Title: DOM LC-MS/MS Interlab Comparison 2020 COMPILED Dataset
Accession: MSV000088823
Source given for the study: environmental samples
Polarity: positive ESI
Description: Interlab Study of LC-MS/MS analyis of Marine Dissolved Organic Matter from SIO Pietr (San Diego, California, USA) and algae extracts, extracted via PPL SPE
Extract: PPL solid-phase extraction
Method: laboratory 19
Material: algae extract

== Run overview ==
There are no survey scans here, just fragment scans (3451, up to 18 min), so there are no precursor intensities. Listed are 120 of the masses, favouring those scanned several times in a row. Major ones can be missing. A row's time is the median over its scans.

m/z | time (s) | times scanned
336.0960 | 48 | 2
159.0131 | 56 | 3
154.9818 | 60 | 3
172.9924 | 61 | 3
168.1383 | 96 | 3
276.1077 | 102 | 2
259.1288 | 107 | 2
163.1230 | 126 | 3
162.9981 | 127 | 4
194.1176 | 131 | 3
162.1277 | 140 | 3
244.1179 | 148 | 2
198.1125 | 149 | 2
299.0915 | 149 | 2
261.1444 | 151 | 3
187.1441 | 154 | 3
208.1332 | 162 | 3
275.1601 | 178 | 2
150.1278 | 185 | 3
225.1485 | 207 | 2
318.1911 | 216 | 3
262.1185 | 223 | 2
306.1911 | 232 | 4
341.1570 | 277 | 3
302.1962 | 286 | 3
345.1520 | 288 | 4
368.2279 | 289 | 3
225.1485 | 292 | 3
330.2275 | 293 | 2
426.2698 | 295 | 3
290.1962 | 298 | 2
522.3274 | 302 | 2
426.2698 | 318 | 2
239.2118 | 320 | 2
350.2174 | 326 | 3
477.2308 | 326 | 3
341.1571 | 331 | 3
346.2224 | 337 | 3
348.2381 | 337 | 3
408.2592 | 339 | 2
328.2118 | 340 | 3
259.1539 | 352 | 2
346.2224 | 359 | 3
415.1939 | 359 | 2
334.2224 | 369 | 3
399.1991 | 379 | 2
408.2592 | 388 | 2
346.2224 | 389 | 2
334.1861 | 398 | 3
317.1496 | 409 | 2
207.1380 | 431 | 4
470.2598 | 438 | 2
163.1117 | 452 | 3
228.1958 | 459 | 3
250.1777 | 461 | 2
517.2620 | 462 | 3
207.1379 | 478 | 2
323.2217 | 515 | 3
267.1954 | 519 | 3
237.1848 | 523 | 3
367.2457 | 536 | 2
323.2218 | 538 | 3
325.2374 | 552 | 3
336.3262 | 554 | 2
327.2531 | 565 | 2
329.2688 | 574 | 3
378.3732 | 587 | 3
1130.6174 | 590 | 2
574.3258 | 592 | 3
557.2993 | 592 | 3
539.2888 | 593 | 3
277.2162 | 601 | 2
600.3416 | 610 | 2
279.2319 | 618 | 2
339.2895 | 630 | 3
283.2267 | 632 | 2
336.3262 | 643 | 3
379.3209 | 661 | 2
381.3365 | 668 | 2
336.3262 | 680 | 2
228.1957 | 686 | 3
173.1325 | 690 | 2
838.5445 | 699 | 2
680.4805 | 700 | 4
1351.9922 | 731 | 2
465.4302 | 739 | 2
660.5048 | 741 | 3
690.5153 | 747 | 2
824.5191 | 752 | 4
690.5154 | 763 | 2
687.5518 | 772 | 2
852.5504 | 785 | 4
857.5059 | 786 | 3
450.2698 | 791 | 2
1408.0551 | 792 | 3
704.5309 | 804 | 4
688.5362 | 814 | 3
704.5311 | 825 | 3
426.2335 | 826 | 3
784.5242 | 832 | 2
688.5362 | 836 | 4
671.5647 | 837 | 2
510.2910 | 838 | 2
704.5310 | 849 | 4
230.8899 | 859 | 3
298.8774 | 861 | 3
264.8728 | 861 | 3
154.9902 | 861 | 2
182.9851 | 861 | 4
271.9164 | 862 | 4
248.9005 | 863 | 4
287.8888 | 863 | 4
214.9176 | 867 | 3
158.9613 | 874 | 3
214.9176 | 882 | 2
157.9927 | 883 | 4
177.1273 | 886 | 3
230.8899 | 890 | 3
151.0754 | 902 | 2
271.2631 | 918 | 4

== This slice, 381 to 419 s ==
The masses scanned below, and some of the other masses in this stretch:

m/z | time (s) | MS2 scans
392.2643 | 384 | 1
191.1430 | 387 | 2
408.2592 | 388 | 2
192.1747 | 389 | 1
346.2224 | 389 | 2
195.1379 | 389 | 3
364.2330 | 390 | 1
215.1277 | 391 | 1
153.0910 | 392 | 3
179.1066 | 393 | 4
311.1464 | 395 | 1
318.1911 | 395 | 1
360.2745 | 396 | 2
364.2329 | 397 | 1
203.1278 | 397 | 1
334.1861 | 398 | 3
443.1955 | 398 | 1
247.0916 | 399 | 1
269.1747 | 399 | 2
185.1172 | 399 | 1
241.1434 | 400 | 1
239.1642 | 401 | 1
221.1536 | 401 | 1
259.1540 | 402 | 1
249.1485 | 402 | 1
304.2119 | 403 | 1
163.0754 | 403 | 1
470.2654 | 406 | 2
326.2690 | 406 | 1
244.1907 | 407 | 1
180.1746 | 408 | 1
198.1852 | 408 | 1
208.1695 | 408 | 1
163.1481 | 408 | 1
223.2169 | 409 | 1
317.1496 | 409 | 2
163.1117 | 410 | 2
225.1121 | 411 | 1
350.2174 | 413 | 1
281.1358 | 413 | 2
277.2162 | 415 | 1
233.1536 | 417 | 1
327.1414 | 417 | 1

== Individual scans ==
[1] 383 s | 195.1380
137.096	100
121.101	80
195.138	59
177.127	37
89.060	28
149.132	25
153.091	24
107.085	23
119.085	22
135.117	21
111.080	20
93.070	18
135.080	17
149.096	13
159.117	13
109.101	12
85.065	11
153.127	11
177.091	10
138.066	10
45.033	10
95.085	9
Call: The ion is C12H19O2+. Confidence 1.00.
Peaks: m/z 195.138 C12H19O2+ (precursor) | m/z 177.127 C12H17O+ loss of H2O | m/z 159.117 C12H15+ loss of 2 H2O | m/z 153.127 C10H17O+ loss of C2H2O | m/z 153.091 C9H13O2+ loss of C3H6 | m/z 149.132 C11H17+ loss of CH2O2 | m/z 149.096 C10H13O+ loss of C2H6O | m/z 135.117 C10H15+ loss of C2H4O2 | m/z 135.080 C9H11O+ loss of C3H8O | m/z 119.085 C9H11+ loss of C3H8O2 | m/z 111.080 C7H11O+ loss of C5H8O | m/z 109.101 C8H13+ loss of C4H6O2 | m/z 107.085 C8H11+ loss of C4H8O2 | m/z 95.085 C7H11+ | m/z 93.070 C7H9+ | m/z 85.065 C5H9O+ | m/z 45.033 C2H5O+

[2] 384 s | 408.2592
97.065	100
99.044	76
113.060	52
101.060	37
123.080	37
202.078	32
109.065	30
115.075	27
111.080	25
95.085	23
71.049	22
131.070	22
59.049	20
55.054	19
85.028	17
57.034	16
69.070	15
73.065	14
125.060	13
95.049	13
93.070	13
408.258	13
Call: C19H38NO8+; most likely C19H34O8 as [M+NH4]+. No structure assigned. Confidence 0.96.
Peaks: m/z 408.258 C19H38NO8+ (precursor) | m/z 131.070 C6H11O3+ | m/z 125.060 C7H9O2+ | m/z 115.075 C6H11O2+ | m/z 113.060 C6H9O2+ | m/z 111.080 C7H11O+ | m/z 109.065 C7H9O+ | m/z 101.060 C5H9O2+ | m/z 99.044 C5H7O2+ | m/z 97.065 C6H9O+ | m/z 95.085 C7H11+ | m/z 95.049 C6H7O+ | m/z 93.070 C7H9+ | m/z 85.028 C4H5O2+ | m/z 73.065 C4H9O+ | m/z 71.049 C4H7O+ | m/z 69.070 C5H9+ | m/z 59.049 C3H7O+ | m/z 57.034 C3H5O+ | m/z 55.054 C4H7+

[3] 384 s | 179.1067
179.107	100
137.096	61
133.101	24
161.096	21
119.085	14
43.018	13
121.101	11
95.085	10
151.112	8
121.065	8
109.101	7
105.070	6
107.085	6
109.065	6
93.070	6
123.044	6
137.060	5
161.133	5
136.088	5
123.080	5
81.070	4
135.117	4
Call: The ion is C11H15O2+. Confidence 1.00. Likely class: Organooxygen compounds.
Peaks: m/z 179.107 C11H15O2+ (precursor) | m/z 161.096 C11H13O+ loss of H2O | m/z 151.112 C10H15O+ loss of CO | m/z 137.060 C8H9O2+ loss of C3H6 | m/z 135.117 C10H15+ loss of CO2 | m/z 133.101 C10H13+ loss of CH2O2 | m/z 123.044 C7H7O2+ loss of C4H8 | m/z 121.065 C8H9O+ loss of C3H6O | m/z 119.085 C9H11+ loss of C2H4O2 | m/z 109.101 C8H13+ loss of C3H2O2 | m/z 109.065 C7H9O+ loss of C4H6O | m/z 107.085 C8H11+ loss of C3H4O2 | m/z 105.070 C8H9+ loss of C3H6O2 | m/z 95.085 C7H11+ loss of C4H4O2 | m/z 93.070 C7H9+ loss of C4H6O2 | m/z 81.070 C6H9+ loss of C5H6O2 | m/z 43.018 C2H3O+

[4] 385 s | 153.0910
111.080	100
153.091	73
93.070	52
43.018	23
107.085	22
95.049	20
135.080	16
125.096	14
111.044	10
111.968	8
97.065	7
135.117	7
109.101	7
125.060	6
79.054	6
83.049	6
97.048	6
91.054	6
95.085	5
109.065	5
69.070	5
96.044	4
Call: The ion is C9H13O2+. Confidence 0.99.
Peaks: m/z 153.091 C9H13O2+ (precursor) | m/z 135.080 C9H11O+ loss of H2O | m/z 125.060 C7H9O2+ loss of C2H4 | m/z 111.080 C7H11O+ loss of C2H2O | m/z 111.044 C6H7O2+ loss of C3H6 | m/z 109.101 C8H13+ loss of CO2 | m/z 109.065 C7H9O+ loss of C2H4O | m/z 107.085 C8H11+ loss of CH2O2 | m/z 97.065 C6H9O+ loss of C3H4O | m/z 95.085 C7H11+ loss of C2H2O2 | m/z 95.049 C6H7O+ loss of C3H6O | m/z 93.070 C7H9+ loss of C2H4O2 | m/z 91.054 C7H7+ loss of C2H6O2 | m/z 83.049 C5H7O+ loss of C4H6O | m/z 79.054 C6H7+ loss of C3H6O2 | m/z 69.070 C5H9+ loss of C4H4O2 | m/z 43.018 C2H3O+

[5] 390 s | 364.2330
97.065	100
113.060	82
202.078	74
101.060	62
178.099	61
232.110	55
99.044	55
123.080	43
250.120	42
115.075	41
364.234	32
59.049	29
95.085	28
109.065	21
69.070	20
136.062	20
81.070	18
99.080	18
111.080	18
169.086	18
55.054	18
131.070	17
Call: C17H34NO7+; most likely C17H30O7 as [M+NH4]+. No structure assigned. Confidence 0.94.
Peaks: m/z 364.234 C17H34NO7+ (precursor) | m/z 250.120 C14H18O4+• | m/z 232.110 C14H16O3+• | m/z 178.099 C11H14O2+• | m/z 169.086 C9H13O3+ | m/z 131.070 C6H11O3+ | m/z 115.075 C6H11O2+ | m/z 113.060 C6H9O2+ | m/z 111.080 C7H11O+ | m/z 109.065 C7H9O+ | m/z 101.060 C5H9O2+ | m/z 99.080 C6H11O+ | m/z 99.044 C5H7O2+ | m/z 97.065 C6H9O+ | m/z 95.085 C7H11+ | m/z 81.070 C6H9+ | m/z 69.070 C5H9+ | m/z 59.049 C3H7O+ | m/z 55.054 C4H7+

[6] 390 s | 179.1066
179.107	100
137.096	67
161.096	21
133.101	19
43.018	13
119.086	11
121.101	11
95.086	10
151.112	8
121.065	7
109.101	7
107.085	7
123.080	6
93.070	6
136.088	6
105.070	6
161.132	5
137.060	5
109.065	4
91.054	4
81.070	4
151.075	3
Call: C11H15O2+; most likely C11H14O2 as [M+H]+. No structure assigned. Confidence 0.82.
Peaks: m/z 179.107 C11H15O2+ (precursor) | m/z 161.096 C11H13O+ loss of H2O | m/z 151.112 C10H15O+ loss of CO | m/z 151.075 C9H11O2+ loss of C2H4 | m/z 137.060 C8H9O2+ loss of C3H6 | m/z 133.101 C10H13+ loss of CH2O2 | m/z 121.065 C8H9O+ loss of C3H6O | m/z 119.086 C9H11+ loss of C2H4O2 | m/z 109.101 C8H13+ loss of C3H2O2 | m/z 109.065 C7H9O+ loss of C4H6O | m/z 107.085 C8H11+ loss of C3H4O2 | m/z 105.070 C8H9+ loss of C3H6O2 | m/z 95.086 C7H11+ loss of C4H4O2 | m/z 93.070 C7H9+ loss of C4H6O2 | m/z 91.054 C7H7+ loss of C4H8O2 | m/z 81.070 C6H9+ loss of C5H6O2 | m/z 43.018 C2H3O+
Candidates for C11H14O2 [M+H]+, with the chance of each: 0.16 3-acetyl-2,4,4-trimethylcyclohexa-2,5-dien-1-one, CC(=O)C1=C(C)C(=O)C=CC1(C)C | 0.10 2,6-dimethyl-6-(2-oxopropyl)cyclohexa-2,4-dien-1-one, CC(=O)CC1(C)C=CC=C(C)C1=O | 0.07 5-acetyl-4,6,6-trimethylcyclohexa-2,4-dien-1-one, CC(=O)C1=C(C)C=CC(=O)C1(C)C | 0.67 other

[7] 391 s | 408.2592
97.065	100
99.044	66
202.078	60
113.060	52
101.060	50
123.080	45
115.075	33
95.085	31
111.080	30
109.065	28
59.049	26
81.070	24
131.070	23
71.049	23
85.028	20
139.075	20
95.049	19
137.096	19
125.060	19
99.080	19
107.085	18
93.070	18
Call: C19H38NO8+; most likely C19H34O8 as [M+NH4]+. No structure assigned. Confidence 0.96.
Peaks: m/z 139.075 C8H11O2+ | m/z 131.070 C6H11O3+ | m/z 125.060 C7H9O2+ | m/z 115.075 C6H11O2+ | m/z 113.060 C6H9O2+ | m/z 111.080 C7H11O+ | m/z 109.065 C7H9O+ | m/z 107.085 C8H11+ | m/z 101.060 C5H9O2+ | m/z 99.080 C6H11O+ | m/z 99.044 C5H7O2+ | m/z 97.065 C6H9O+ | m/z 95.085 C7H11+ | m/z 95.049 C6H7O+ | m/z 93.070 C7H9+ | m/z 85.028 C4H5O2+ | m/z 81.070 C6H9+ | m/z 71.049 C4H7O+ | m/z 59.049 C3H7O+

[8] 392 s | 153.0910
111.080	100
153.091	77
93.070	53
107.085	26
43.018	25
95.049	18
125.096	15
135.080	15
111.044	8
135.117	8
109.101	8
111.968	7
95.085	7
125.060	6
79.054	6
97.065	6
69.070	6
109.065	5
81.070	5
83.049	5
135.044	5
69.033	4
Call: The ion is C9H13O2+. Confidence 0.99.
Peaks: m/z 153.091 C9H13O2+ (precursor) | m/z 135.080 C9H11O+ loss of H2O | m/z 125.060 C7H9O2+ loss of C2H4 | m/z 111.080 C7H11O+ loss of C2H2O | m/z 111.044 C6H7O2+ loss of C3H6 | m/z 109.101 C8H13+ loss of CO2 | m/z 109.065 C7H9O+ loss of C2H4O | m/z 107.085 C8H11+ loss of CH2O2 | m/z 97.065 C6H9O+ loss of C3H4O | m/z 95.085 C7H11+ loss of C2H2O2 | m/z 95.049 C6H7O+ loss of C3H6O | m/z 93.070 C7H9+ loss of C2H4O2 | m/z 83.049 C5H7O+ loss of C4H6O | m/z 81.070 C6H9+ loss of C3H4O2 | m/z 79.054 C6H7+ loss of C3H6O2 | m/z 69.070 C5H9+ loss of C4H4O2 | m/z 69.033 C4H5O+ loss of C5H8O | m/z 43.018 C2H3O+

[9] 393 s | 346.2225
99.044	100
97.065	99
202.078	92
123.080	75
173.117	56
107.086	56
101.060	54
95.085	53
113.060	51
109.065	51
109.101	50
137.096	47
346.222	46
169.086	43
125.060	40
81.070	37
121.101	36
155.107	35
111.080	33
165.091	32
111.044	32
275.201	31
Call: The ion is C17H32NO6+. This ion alone may not settle the call. Confidence 0.95.
Peaks: m/z 346.222 C17H32NO6+ (precursor) | m/z 173.117 C9H17O3+ | m/z 169.086 C9H13O3+ | m/z 165.091 C10H13O2+ | m/z 155.107 C9H15O2+ | m/z 125.060 C7H9O2+ | m/z 113.060 C6H9O2+ | m/z 111.080 C7H11O+ | m/z 111.044 C6H7O2+ | m/z 109.101 C8H13+ | m/z 109.065 C7H9O+ | m/z 107.086 C8H11+ | m/z 101.060 C5H9O2+ | m/z 99.044 C5H7O2+ | m/z 97.065 C6H9O+ | m/z 95.085 C7H11+ | m/z 81.070 C6H9+

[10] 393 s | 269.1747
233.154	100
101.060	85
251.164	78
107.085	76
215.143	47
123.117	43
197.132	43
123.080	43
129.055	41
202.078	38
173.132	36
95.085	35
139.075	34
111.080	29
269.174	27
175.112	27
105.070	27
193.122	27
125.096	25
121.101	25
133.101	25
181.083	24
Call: The ion is C15H25O4+. Confidence 1.00.
Peaks: m/z 269.174 C15H25O4+ (precursor) | m/z 251.164 C15H23O3+ loss of H2O | m/z 233.154 C15H21O2+ loss of 2 H2O | m/z 215.143 C15H19O+ loss of 3 H2O | m/z 197.132 C15H17+ | m/z 193.122 C12H17O2+ loss of C3H8O2 | m/z 175.112 C12H15O+ | m/z 173.132 C13H17+ | m/z 139.075 C8H11O2+ | m/z 133.101 C10H13+ | m/z 129.055 C6H9O3+ | m/z 111.080 C7H11O+ | m/z 107.085 C8H11+ | m/z 105.070 C8H9+ | m/z 101.060 C5H9O2+ | m/z 95.085 C7H11+

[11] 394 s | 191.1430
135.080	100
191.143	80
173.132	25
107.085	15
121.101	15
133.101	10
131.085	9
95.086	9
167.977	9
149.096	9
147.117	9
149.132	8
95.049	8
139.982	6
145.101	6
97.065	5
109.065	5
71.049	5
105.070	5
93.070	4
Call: The ion is C13H19O+. Confidence 1.00.
Peaks: m/z 191.143 C13H19O+ (precursor) | m/z 173.132 C13H17+ loss of H2O | m/z 149.132 C11H17+ loss of C2H2O | m/z 149.096 C10H13O+ loss of C3H6 | m/z 147.117 C11H15+ loss of C2H4O | m/z 145.101 C11H13+ loss of C2H6O | m/z 135.080 C9H11O+ loss of C4H8 | m/z 133.101 C10H13+ loss of C3H6O | m/z 131.085 C10H11+ loss of C3H8O | m/z 109.065 C7H9O+ loss of C6H10 | m/z 107.085 C8H11+ loss of C5H8O | m/z 105.070 C8H9+ loss of C5H10O | m/z 97.065 C6H9O+ loss of C7H10 | m/z 95.086 C7H11+ loss of C6H8O | m/z 95.049 C6H7O+ loss of C7H12 | m/z 93.070 C7H9+ loss of C6H10O | m/z 71.049 C4H7O+

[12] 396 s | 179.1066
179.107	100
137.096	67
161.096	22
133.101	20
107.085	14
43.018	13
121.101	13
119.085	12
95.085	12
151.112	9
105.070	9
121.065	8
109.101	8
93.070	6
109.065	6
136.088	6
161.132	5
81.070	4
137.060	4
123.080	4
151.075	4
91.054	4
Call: C11H15O2+; most likely C11H14O2 as [M+H]+. No structure assigned. Confidence 0.82.
Peaks: m/z 179.107 C11H15O2+ (precursor) | m/z 161.096 C11H13O+ loss of H2O | m/z 151.112 C10H15O+ loss of CO | m/z 151.075 C9H11O2+ loss of C2H4 | m/z 137.060 C8H9O2+ loss of C3H6 | m/z 133.101 C10H13+ loss of CH2O2 | m/z 121.065 C8H9O+ loss of C3H6O | m/z 119.085 C9H11+ loss of C2H4O2 | m/z 109.101 C8H13+ loss of C3H2O2 | m/z 109.065 C7H9O+ loss of C4H6O | m/z 107.085 C8H11+ loss of C3H4O2 | m/z 105.070 C8H9+ loss of C3H6O2 | m/z 95.085 C7H11+ loss of C4H4O2 | m/z 93.070 C7H9+ loss of C4H6O2 | m/z 91.054 C7H7+ loss of C4H8O2 | m/z 81.070 C6H9+ loss of C5H6O2 | m/z 43.018 C2H3O+
Candidates for C11H14O2 [M+H]+, with the chance of each: 0.16 3-acetyl-2,4,4-trimethylcyclohexa-2,5-dien-1-one, CC(=O)C1=C(C)C(=O)C=CC1(C)C | 0.10 2,6-dimethyl-6-(2-oxopropyl)cyclohexa-2,4-dien-1-one, CC(=O)CC1(C)C=CC=C(C)C1=O | 0.07 5-acetyl-4,6,6-trimethylcyclohexa-2,4-dien-1-one, CC(=O)C1=C(C)C=CC(=O)C1(C)C | 0.67 other

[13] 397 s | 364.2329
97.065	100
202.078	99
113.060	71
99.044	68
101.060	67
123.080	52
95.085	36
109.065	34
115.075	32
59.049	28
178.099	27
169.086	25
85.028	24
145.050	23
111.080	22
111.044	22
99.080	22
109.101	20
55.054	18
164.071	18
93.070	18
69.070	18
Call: C17H34NO7+; most likely C17H30O7 as [M+NH4]+. No structure assigned. Confidence 0.94.
Peaks: m/z 178.099 C11H14O2+• | m/z 169.086 C9H13O3+ | m/z 164.071 C9H10NO2+ | m/z 145.050 C6H9O4+ | m/z 115.075 C6H11O2+ | m/z 113.060 C6H9O2+ | m/z 111.080 C7H11O+ | m/z 111.044 C6H7O2+ | m/z 109.101 C8H13+ | m/z 109.065 C7H9O+ | m/z 101.060 C5H9O2+ | m/z 99.080 C6H11O+ | m/z 99.044 C5H7O2+ | m/z 97.065 C6H9O+ | m/z 95.085 C7H11+ | m/z 93.070 C7H9+ | m/z 85.028 C4H5O2+ | m/z 69.070 C5H9+ | m/z 59.049 C3H7O+ | m/z 55.054 C4H7+

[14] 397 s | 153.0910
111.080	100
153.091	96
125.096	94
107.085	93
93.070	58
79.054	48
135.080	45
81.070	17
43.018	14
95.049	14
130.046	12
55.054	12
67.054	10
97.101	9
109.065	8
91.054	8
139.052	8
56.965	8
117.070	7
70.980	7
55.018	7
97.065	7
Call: The ion is C9H13O2+. Possibly formed in the source. Confidence 1.00.
Peaks: m/z 153.091 C9H13O2+ (precursor) | m/z 135.080 C9H11O+ loss of H2O | m/z 117.070 C9H9+ loss of 2 H2O | m/z 111.080 C7H11O+ loss of C2H2O | m/z 109.065 C7H9O+ loss of C2H4O | m/z 107.085 C8H11+ loss of CH2O2 | m/z 97.101 C7H13+ loss of C2O2 | m/z 97.065 C6H9O+ loss of C3H4O | m/z 95.049 C6H7O+ loss of C3H6O | m/z 93.070 C7H9+ loss of C2H4O2 | m/z 91.054 C7H7+ loss of C2H6O2 | m/z 81.070 C6H9+ loss of C3H4O2 | m/z 79.054 C6H7+ loss of C3H6O2 | m/z 67.054 C5H7+ loss of C4H6O2 | m/z 55.054 C4H7+ loss of C5H6O2 | m/z 55.018 C3H3O+ loss of C6H10O | m/z 43.018 C2H3O+

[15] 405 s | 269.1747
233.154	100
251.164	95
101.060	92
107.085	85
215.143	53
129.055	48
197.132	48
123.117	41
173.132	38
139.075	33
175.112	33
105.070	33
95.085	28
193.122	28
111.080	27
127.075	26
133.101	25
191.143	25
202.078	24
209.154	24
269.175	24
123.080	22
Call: The ion is C15H25O4+. Confidence 1.00.
Peaks: m/z 269.175 C15H25O4+ (precursor) | m/z 251.164 C15H23O3+ loss of H2O | m/z 233.154 C15H21O2+ loss of 2 H2O | m/z 215.143 C15H19O+ loss of 3 H2O | m/z 209.154 C13H21O2+ loss of C2H4O2 | m/z 197.132 C15H17+ | m/z 193.122 C12H17O2+ loss of C3H8O2 | m/z 191.143 C13H19O+ loss of C2H6O3 | m/z 175.112 C12H15O+ | m/z 173.132 C13H17+ | m/z 139.075 C8H11O2+ | m/z 133.101 C10H13+ | m/z 129.055 C6H9O3+ | m/z 127.075 C7H11O2+ | m/z 111.080 C7H11O+ | m/z 107.085 C8H11+ | m/z 105.070 C8H9+ | m/z 101.060 C5H9O2+ | m/z 95.085 C7H11+

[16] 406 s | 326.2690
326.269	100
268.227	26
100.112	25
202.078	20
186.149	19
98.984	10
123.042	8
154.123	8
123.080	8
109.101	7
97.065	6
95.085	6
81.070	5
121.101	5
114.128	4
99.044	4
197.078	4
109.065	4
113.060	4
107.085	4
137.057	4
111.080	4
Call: The ion is C19H36NO3+. Confidence 0.95.
Peaks: m/z 326.269 C19H36NO3+ (precursor) | m/z 268.227 C16H30NO2+ loss of C3H6O | m/z 186.149 C10H20NO2+ | m/z 154.123 C9H16NO+ | m/z 114.128 C7H16N+ | m/z 113.060 C6H9O2+ | m/z 111.080 C7H11O+ | m/z 109.101 C8H13+ | m/z 109.065 C7H9O+ | m/z 107.085 C8H11+ | m/z 100.112 C6H14N+ | m/z 99.044 C5H7O2+ | m/z 97.065 C6H9O+ | m/z 95.085 C7H11+ | m/z 81.070 C6H9+

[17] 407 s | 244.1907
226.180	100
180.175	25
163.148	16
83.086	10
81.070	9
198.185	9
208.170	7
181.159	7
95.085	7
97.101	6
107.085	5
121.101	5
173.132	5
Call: C13H26NO3+; most likely C13H25NO3 as [M+H]+. No structure assigned. Confidence 0.99.
Peaks: m/z 226.180 C13H24NO2+ loss of H2O | m/z 208.170 C13H22NO+ loss of 2 H2O | m/z 198.185 C12H24NO+ loss of CH2O2 | m/z 181.159 C12H21O+ loss of CH5NO2 | m/z 180.175 C12H22N+ loss of CH2O2 + H2O | m/z 173.132 C13H17+ | m/z 163.148 C12H19+ | m/z 107.085 C8H11+ | m/z 97.101 C7H13+ | m/z 95.085 C7H11+ | m/z 83.086 C6H11+ | m/z 81.070 C6H9+
Candidates for C13H25NO3 [M+H]+, with the chance of each: 0.21 13-amino-13-oxotridecanoic acid, NC(=O)CCCCCCCCCCCC(=O)O (in silico) | 0.79 other

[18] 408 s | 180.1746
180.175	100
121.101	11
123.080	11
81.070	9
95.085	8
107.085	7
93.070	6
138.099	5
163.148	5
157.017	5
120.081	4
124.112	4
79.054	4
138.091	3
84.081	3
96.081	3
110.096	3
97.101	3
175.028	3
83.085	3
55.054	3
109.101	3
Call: The ion is C12H22N+. Confidence 1.00.
Peaks: m/z 180.175 C12H22N+ (precursor) | m/z 163.148 C12H19+ loss of NH3 | m/z 124.112 C8H14N+ loss of C4H8 | m/z 110.096 C7H12N+ loss of C5H10 | m/z 109.101 C8H13+ loss of C4H9N | m/z 107.085 C8H11+ loss of C4H11N | m/z 97.101 C7H13+ loss of C5H9N | m/z 96.081 C6H10N+ loss of C6H12 | m/z 95.085 C7H11+ loss of C5H11N | m/z 93.070 C7H9+ loss of C5H13N | m/z 84.081 C5H10N+ loss of C7H12 | m/z 83.085 C6H11+ loss of C6H11N | m/z 81.070 C6H9+ loss of C6H13N | m/z 79.054 C6H7+ | m/z 55.054 C4H7+

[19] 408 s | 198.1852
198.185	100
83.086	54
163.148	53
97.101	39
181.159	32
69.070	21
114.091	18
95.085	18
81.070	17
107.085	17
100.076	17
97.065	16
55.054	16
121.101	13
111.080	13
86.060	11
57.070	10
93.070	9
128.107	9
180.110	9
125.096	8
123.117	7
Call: The ion is C12H24NO+. Confidence 1.00.
Peaks: m/z 198.185 C12H24NO+ (precursor) | m/z 181.159 C12H21O+ loss of NH3 | m/z 163.148 C12H19+ loss of H2O + NH3 | m/z 128.107 C7H14NO+ loss of C5H10 | m/z 114.091 C6H12NO+ loss of C6H12 | m/z 111.080 C7H11O+ loss of C5H13N | m/z 107.085 C8H11+ | m/z 100.076 C5H10NO+ loss of C7H14 | m/z 97.101 C7H13+ | m/z 97.065 C6H9O+ | m/z 95.085 C7H11+ | m/z 93.070 C7H9+ | m/z 86.060 C4H8NO+ | m/z 83.086 C6H11+ | m/z 81.070 C6H9+ | m/z 69.070 C5H9+ | m/z 57.070 C4H9+ | m/z 55.054 C4H7+

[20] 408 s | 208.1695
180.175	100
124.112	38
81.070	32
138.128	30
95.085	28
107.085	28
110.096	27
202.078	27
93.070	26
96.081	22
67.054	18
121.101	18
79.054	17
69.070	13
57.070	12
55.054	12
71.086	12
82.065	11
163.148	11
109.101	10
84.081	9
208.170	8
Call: Elutes with scan 17, and together they fit one molecule, C13H25NO3, as [M+H]+ there and [M+H-2H2O]+ here. That would make the ion C13H22NO+.
Peaks: m/z 208.170 C13H22NO+ (precursor) | m/z 180.175 C12H22N+ loss of CO | m/z 163.148 C12H19+ loss of CH3NO | m/z 138.128 C9H16N+ loss of C4H6O | m/z 124.112 C8H14N+ loss of C5H8O | m/z 110.096 C7H12N+ loss of C6H10O | m/z 109.101 C8H13+ loss of C5H9NO | m/z 107.085 C8H11+ | m/z 96.081 C6H10N+ | m/z 95.085 C7H11+ | m/z 93.070 C7H9+ | m/z 84.081 C5H10N+ | m/z 82.065 C5H8N+ | m/z 81.070 C6H9+ | m/z 79.054 C6H7+ | m/z 71.086 C5H11+ | m/z 69.070 C5H9+ | m/z 67.054 C5H7+ | m/z 57.070 C4H9+ | m/z 55.054 C4H7+

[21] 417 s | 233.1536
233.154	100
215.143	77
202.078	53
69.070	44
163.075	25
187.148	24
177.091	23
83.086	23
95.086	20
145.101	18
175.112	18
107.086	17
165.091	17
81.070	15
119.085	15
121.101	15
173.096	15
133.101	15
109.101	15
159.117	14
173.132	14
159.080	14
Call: The ion is C15H21O2+. Confidence 1.00.
Peaks: m/z 233.154 C15H21O2+ (precursor) | m/z 215.143 C15H19O+ loss of H2O | m/z 187.148 C14H19+ loss of CH2O2 | m/z 177.091 C11H13O2+ loss of C4H8 | m/z 175.112 C12H15O+ loss of C3H6O | m/z 173.132 C13H17+ loss of C2H4O2 | m/z 173.096 C12H13O+ loss of C3H8O | m/z 165.091 C10H13O2+ loss of C5H8 | m/z 163.075 C10H11O2+ loss of C5H10 | m/z 159.117 C12H15+ loss of C3H6O2 | m/z 159.080 C11H11O+ loss of C4H10O | m/z 145.101 C11H13+ loss of C4H8O2 | m/z 133.101 C10H13+ | m/z 119.085 C9H11+ | m/z 109.101 C8H13+ | m/z 107.086 C8H11+ | m/z 95.086 C7H11+ | m/z 83.086 C6H11+ | m/z 81.070 C6H9+ | m/z 69.070 C5H9+
Candidates for C15H20O2 [M+H]+, with the chance of each: 0.14 C=C1C(=O)OC2CC3(C)CCCC(=C)C3CC12 | 0.86 other

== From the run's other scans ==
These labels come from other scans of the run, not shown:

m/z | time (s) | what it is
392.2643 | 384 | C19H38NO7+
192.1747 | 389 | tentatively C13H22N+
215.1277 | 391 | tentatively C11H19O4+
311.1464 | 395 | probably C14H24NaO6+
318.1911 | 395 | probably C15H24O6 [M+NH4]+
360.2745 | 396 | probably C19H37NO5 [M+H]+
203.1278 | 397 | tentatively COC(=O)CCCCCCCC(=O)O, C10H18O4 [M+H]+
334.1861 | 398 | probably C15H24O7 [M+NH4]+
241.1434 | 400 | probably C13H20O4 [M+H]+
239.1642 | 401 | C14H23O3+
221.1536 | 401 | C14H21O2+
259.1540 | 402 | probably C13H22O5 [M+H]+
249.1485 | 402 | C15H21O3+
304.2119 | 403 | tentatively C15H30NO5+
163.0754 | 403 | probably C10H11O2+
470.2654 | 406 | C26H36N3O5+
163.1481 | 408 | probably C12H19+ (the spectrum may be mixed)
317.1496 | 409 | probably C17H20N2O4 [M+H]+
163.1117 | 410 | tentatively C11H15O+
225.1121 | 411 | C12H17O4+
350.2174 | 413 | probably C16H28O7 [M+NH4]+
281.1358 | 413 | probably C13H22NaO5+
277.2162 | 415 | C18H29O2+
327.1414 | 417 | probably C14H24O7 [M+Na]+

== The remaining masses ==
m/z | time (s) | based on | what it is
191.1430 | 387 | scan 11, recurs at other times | C13H19O+ (perhaps background, or a peak's tail)
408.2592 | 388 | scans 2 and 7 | probably C19H34O8 [M+NH4]+
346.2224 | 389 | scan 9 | probably C17H32NO6+
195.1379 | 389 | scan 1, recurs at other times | C12H19O2+ (perhaps background, or a peak's tail)
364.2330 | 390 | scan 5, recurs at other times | probably C17H30O7 [M+NH4]+ (perhaps background, or a peak's tail)
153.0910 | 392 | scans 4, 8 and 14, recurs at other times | C9H13O2+ (perhaps background, or a peak's tail)
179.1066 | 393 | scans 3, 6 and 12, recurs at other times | probably C11H14O2 [M+H]+ (perhaps background, or a peak's tail)
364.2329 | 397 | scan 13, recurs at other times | probably C17H30O7 [M+NH4]+ (perhaps background, or a peak's tail)
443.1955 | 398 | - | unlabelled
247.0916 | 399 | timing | probably [M+2Na-H]+ of the molecule that gives 203.1278 (tentatively COC(=O)CCCCCCCC(=O)O)
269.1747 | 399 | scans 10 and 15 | C15H25O4+
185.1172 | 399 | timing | probably [M+H-H2O]+ of the molecule that gives 203.1278 (tentatively COC(=O)CCCCCCCC(=O)O)
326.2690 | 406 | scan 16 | C19H36NO3+
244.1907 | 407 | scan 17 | probably C13H25NO3 [M+H]+
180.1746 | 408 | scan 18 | C12H22N+
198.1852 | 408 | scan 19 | C12H24NO+
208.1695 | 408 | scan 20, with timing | probably [M+H-2H2O]+ of the molecule that gives 244.1907 (C13H25NO3)
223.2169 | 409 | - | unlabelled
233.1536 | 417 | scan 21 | C15H21O2+

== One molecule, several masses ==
- At 397 s, 3 masses probably come from one molecule, tentatively COC(=O)CCCCCCCC(=O)O (C10H18O4): 203.1278 [M+H]+, 185.1172 [M+H-H2O]+ and 247.0916 [M+2Na-H]+.
- At 407 s, 2 masses probably come from one molecule, C13H25NO3: 244.1907 [M+H]+ and 208.1695 [M+H-2H2O]+.